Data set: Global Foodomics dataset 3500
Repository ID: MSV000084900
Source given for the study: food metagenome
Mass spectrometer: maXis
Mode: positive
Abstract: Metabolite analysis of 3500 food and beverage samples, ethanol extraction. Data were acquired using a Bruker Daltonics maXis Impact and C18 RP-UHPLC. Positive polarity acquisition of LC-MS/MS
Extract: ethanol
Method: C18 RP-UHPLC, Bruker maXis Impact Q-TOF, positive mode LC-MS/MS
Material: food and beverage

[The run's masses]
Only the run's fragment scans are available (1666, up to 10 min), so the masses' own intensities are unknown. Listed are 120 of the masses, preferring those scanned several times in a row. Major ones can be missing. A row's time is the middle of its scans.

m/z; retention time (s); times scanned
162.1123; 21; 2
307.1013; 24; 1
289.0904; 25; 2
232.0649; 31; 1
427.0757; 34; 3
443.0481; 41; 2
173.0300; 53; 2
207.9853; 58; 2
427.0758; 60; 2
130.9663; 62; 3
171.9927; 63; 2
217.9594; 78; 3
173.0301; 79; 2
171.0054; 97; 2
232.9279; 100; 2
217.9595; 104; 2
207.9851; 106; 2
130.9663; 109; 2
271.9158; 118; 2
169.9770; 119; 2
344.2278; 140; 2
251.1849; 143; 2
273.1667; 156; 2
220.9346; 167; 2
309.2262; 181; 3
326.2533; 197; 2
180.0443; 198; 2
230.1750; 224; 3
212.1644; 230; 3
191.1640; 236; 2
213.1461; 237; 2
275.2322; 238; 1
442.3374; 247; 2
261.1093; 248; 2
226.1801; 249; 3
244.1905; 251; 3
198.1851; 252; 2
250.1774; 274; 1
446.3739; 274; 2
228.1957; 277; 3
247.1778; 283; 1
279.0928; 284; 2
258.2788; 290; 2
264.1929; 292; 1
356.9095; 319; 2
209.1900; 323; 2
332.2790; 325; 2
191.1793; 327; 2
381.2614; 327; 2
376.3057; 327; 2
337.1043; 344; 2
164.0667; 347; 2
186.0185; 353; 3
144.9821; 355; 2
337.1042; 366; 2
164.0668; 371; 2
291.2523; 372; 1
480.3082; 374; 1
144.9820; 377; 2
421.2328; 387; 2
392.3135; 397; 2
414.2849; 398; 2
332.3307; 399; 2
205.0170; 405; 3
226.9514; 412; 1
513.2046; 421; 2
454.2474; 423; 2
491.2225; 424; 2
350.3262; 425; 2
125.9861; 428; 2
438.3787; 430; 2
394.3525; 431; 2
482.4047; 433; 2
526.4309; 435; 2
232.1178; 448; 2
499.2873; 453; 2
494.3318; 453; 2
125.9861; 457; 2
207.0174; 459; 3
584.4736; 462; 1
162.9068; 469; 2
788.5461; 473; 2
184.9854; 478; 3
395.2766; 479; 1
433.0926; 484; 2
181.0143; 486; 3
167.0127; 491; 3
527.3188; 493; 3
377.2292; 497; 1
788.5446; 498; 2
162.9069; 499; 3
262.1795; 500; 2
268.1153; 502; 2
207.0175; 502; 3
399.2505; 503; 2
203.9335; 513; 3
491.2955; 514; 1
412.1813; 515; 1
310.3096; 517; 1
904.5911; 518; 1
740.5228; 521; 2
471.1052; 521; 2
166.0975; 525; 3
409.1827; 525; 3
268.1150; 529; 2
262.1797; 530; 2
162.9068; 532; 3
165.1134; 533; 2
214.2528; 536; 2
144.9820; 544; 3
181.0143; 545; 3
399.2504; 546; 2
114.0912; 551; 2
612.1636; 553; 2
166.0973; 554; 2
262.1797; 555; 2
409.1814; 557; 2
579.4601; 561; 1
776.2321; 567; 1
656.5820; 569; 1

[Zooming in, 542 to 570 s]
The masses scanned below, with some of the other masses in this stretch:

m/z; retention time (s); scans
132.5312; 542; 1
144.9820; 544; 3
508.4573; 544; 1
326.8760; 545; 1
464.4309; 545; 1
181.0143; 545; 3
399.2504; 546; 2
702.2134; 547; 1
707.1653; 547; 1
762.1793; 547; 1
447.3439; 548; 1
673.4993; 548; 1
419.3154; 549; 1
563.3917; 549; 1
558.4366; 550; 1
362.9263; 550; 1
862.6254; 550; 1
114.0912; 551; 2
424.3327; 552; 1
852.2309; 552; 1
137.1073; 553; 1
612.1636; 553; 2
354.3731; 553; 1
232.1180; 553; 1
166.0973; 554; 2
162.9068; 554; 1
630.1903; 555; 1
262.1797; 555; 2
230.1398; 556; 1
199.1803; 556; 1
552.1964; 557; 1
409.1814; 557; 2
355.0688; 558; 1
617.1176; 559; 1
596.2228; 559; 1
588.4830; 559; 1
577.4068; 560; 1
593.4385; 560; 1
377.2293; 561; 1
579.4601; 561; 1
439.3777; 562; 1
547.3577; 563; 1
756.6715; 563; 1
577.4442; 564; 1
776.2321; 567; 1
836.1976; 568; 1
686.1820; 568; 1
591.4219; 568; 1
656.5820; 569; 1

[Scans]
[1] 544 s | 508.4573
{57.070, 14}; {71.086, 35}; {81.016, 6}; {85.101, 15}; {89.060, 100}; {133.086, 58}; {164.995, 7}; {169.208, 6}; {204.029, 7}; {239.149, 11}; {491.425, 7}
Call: C28H62NO6+; most likely C28H58O6 as [M+NH4]+. No structure assigned. Class: Organooxygen compounds.
Structure candidates for C28H58O6 [M+NH4]+, most likely first:
- 2-[2-[2-[2-(2-octadecoxyethoxy)ethoxy]ethoxy]ethoxy]ethanol, CCCCCCCCCCCCCCCCCCOCCOCCOCCOCCOCCO (49%)
- none of these (51%)
Annotated peaks:
- 57.070 C4H9+
- 71.086 C5H11+
- 85.101 C6H13+
- 239.149 C10H23O6+

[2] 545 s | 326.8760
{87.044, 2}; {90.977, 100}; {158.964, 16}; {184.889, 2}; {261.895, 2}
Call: Probably not a sample metabolite as such: salt cluster ion, C2H6O6Cl2Na4K+.

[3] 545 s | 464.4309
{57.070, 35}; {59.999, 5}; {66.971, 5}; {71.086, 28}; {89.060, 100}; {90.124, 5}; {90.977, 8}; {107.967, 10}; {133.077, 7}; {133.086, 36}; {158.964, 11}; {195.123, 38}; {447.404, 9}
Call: Tentatively 2-[2-[2-(2-octadecoxyethoxy)ethoxy]ethoxy]ethanol, CCCCCCCCCCCCCCCCCCOCCOCCOCCOCCO or a related isomer (C26H54O5, [M+NH4]+). Class: Organooxygen compounds.
Annotated peaks:
- 57.070 C4H9+
- 71.086 C5H11+
- 195.123 C8H19O5+
- 447.404 C26H55O5+ loss of NH3

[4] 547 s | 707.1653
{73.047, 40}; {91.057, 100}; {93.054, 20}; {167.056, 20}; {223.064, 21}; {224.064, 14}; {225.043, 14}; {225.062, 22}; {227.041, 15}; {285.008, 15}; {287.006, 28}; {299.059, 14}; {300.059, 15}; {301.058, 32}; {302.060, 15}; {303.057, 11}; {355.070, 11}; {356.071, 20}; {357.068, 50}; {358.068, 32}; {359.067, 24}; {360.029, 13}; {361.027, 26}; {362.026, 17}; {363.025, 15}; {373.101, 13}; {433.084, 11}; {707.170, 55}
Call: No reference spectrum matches. No confident formula. Small ions: 93.054 C3H9O3+.

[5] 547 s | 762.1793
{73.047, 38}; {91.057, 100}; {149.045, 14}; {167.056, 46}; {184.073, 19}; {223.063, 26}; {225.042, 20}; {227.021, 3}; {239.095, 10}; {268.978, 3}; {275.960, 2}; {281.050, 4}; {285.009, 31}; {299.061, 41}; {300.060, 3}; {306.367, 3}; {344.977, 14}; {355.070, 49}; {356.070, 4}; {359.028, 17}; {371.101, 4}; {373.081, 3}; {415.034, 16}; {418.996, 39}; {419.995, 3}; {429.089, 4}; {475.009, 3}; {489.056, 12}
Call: Reads as siloxane background ion.

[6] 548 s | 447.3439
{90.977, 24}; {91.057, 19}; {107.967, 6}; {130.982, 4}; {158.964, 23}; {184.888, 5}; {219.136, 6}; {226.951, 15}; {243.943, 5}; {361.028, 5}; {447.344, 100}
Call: Tentative composition C26H48NaO4+. Another ion of the same compound would help confirm this.

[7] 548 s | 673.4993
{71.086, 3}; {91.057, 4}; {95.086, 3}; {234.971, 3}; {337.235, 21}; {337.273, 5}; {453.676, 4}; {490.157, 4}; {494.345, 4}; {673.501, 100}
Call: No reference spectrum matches. No confident formula. Small ions: 95.086 C7H11+, 71.086 C5H11+.

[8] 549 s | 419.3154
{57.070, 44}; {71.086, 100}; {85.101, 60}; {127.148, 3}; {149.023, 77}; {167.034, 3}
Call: Level 4: C26H42O4 | [M+H]+.
Annotated peaks:
- 57.070 C4H9+
- 71.086 C5H11+
- 85.101 C6H13+
- 149.023 C8H5O3+

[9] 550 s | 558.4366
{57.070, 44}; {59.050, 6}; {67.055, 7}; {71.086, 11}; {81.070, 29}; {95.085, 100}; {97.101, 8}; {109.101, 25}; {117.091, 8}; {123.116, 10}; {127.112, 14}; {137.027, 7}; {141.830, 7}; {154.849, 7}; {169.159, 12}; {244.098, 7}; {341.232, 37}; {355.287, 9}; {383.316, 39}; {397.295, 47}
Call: Tentative composition C31H60NO7+.
Annotated peaks:
- 57.070 C4H9+
- 59.050 C3H7O+
- 67.055 C5H7+
- 71.086 C5H11+
- 81.070 C6H9+
- 95.085 C7H11+
- 97.101 C7H13+
- 109.101 C8H13+
- 117.091 C6H13O2+
- 123.116 C9H15+
- 127.112 C8H15O+
- 169.159 C11H21O+
- 341.232 C19H33O5+
- 383.316 C23H43O4+ loss of C8H17NO3
- 397.295 C23H41O5+ loss of C8H19NO2

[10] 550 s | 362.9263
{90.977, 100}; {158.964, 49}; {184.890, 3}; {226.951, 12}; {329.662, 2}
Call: Reads as salt cluster ion.

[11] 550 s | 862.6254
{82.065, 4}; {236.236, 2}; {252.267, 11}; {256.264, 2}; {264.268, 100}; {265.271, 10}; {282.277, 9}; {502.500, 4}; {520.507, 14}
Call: Lipid Hex2Cer 18:1;O2/16:0 (C46H87NO13, [M+H]+), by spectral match.
Annotated peaks:
- 82.065 C5H8N+
- 256.264 C16H34NO+
- 264.268 C18H34N+
- 502.500 C34H64NO+
- 520.507 C34H66NO2+

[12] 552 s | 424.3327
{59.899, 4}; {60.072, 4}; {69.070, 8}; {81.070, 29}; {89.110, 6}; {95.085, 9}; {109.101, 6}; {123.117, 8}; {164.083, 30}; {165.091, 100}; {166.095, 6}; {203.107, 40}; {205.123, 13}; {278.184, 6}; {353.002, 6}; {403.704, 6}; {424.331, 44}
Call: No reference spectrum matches. No confident formula. Small ions: 123.117 C9H15+, 109.101 C8H13+, 95.085 C7H11+, 81.070 C6H9+, 69.070 C5H9+.

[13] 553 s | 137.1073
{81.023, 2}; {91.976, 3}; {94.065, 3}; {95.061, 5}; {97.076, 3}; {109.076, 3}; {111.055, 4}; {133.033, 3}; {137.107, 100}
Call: C8H13N2+; most likely C8H12N2 as [M+H]+. No structure assigned.
Annotated peaks:
- 94.065 C6H8N+ loss of C2H5N
- 95.061 C5H7N2+ loss of C3H6
- 97.076 C5H9N2+ loss of C3H4
- 109.076 C6H9N2+ loss of C2H4
- 137.107 precursor

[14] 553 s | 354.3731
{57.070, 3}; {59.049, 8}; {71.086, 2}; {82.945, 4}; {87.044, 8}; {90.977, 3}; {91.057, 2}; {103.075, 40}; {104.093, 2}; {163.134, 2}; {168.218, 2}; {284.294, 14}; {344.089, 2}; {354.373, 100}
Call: Tentative composition C23H48NO+. The call may need more than this one scan.

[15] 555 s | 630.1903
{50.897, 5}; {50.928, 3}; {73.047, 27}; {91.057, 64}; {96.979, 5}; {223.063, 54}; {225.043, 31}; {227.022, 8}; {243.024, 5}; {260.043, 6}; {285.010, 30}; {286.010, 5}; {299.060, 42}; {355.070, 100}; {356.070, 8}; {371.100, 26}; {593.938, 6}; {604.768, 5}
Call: Reads as siloxane background ion.

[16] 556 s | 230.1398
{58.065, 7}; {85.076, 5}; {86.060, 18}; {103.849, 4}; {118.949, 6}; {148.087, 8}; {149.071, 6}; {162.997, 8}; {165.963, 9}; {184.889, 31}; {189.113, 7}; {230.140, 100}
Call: Tentative composition C12H16N5+. The call may need more than this one scan.

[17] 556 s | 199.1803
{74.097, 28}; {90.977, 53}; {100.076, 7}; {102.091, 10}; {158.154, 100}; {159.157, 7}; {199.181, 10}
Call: Tentative composition C11H23N2O+.
Annotated peaks:
- 74.097 C4H12N+ loss of C7H11NO
- 100.076 C5H10NO+ loss of C6H13N
- 102.091 C5H12NO+ loss of C6H11N
- 158.154 C9H20NO+ loss of C2H3N
- 199.181 precursor

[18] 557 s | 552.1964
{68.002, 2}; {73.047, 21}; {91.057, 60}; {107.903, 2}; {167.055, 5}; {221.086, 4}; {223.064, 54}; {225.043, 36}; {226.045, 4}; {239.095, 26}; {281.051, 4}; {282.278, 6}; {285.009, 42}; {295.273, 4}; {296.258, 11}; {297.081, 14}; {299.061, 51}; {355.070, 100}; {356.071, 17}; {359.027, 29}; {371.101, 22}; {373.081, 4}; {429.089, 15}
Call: Reads as siloxane background ion.

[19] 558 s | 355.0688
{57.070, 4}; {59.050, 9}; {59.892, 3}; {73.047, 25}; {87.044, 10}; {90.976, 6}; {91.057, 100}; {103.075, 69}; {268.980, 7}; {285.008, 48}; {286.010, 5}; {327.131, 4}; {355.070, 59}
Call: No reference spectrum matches. No confident formula. Small ions: 103.075 C5H11O2+, 87.044 C4H7O2+, 59.050 C3H7O+.

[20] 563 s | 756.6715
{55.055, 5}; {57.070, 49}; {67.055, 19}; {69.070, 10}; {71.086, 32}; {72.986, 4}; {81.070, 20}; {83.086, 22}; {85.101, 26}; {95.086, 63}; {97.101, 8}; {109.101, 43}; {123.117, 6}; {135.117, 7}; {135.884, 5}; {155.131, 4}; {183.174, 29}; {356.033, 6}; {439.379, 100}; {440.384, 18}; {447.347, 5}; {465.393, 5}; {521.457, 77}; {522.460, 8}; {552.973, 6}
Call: Tentative composition C45H90NO7+.
Annotated peaks:
- 55.055 C4H7+
- 57.070 C4H9+
- 67.055 C5H7+
- 69.070 C5H9+
- 71.086 C5H11+
- 81.070 C6H9+
- 83.086 C6H11+
- 85.101 C6H13+
- 95.086 C7H11+
- 97.101 C7H13+
- 109.101 C8H13+
- 123.117 C9H15+
- 135.117 C10H15+
- 183.174 C12H23O+
- 439.379 C27H51O4+

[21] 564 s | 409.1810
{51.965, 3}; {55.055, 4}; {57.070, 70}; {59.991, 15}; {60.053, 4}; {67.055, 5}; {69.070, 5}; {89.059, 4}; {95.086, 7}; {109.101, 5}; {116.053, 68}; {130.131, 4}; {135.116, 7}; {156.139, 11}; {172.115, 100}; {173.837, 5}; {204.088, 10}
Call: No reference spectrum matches. No confident formula. Small ions: 156.139 C9H18NO+, 135.116 C10H15+, 95.086 C7H11+, 69.070 C5H9+, 57.070 C4H9+.

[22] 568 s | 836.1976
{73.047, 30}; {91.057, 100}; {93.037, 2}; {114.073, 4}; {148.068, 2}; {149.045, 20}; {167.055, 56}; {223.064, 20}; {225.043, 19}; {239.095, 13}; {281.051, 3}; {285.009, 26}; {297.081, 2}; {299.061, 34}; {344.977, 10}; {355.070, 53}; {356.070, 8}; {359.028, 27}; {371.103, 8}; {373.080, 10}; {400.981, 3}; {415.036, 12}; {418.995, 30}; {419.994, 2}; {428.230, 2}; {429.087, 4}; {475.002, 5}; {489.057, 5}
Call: Reads as siloxane background ion.

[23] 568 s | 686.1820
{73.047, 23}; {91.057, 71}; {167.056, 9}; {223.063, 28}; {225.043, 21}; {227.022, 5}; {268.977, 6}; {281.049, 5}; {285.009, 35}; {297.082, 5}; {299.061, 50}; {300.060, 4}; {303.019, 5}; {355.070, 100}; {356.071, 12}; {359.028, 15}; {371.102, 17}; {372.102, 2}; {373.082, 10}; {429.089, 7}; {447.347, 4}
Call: Reads as siloxane background ion.

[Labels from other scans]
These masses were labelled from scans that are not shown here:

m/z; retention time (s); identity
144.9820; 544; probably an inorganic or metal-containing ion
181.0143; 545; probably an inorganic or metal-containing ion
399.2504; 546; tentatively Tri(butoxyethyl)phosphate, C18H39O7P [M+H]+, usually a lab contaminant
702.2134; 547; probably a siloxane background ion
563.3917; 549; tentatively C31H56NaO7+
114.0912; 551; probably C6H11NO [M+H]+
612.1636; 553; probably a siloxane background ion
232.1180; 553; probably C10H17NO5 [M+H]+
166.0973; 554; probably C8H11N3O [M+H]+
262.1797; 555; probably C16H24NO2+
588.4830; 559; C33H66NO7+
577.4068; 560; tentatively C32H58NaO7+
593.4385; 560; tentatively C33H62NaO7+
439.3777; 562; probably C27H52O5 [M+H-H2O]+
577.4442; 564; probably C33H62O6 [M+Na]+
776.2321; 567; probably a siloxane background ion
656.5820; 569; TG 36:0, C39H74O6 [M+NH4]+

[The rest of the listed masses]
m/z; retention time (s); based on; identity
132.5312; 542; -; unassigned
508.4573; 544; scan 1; probably C28H58O6 [M+NH4]+
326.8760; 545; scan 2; probably a salt cluster ion
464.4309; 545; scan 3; tentatively 2-[2-[2-(2-octadecoxyethoxy)ethoxy]ethoxy]ethanol or an isomer, C26H54O5 [M+NH4]+, usually a lab contaminant
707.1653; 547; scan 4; unassigned
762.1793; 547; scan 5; probably a siloxane background ion
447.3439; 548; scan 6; tentatively C26H48NaO4+
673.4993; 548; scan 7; unassigned
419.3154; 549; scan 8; probably C26H42O4 [M+H]+
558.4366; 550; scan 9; tentatively C31H60NO7+
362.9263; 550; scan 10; probably a salt cluster ion
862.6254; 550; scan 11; putatively Hex2Cer 18:1;O2/16:0, C46H87NO13 [M+H]+
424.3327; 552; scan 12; unassigned
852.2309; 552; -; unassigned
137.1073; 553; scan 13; probably C8H12N2 [M+H]+
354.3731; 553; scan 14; tentatively C23H48NO+
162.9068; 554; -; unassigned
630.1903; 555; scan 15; probably a siloxane background ion
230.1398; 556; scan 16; tentatively C12H16N5+
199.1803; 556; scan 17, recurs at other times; tentatively C11H23N2O+ (perhaps background, or a peak's tail)
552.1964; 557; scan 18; probably a siloxane background ion
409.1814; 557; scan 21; unassigned
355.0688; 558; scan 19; unassigned
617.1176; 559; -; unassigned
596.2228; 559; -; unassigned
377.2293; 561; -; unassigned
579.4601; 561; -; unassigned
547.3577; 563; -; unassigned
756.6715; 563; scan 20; tentatively C45H90NO7+
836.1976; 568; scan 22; probably a siloxane background ion
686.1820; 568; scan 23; probably a siloxane background ion
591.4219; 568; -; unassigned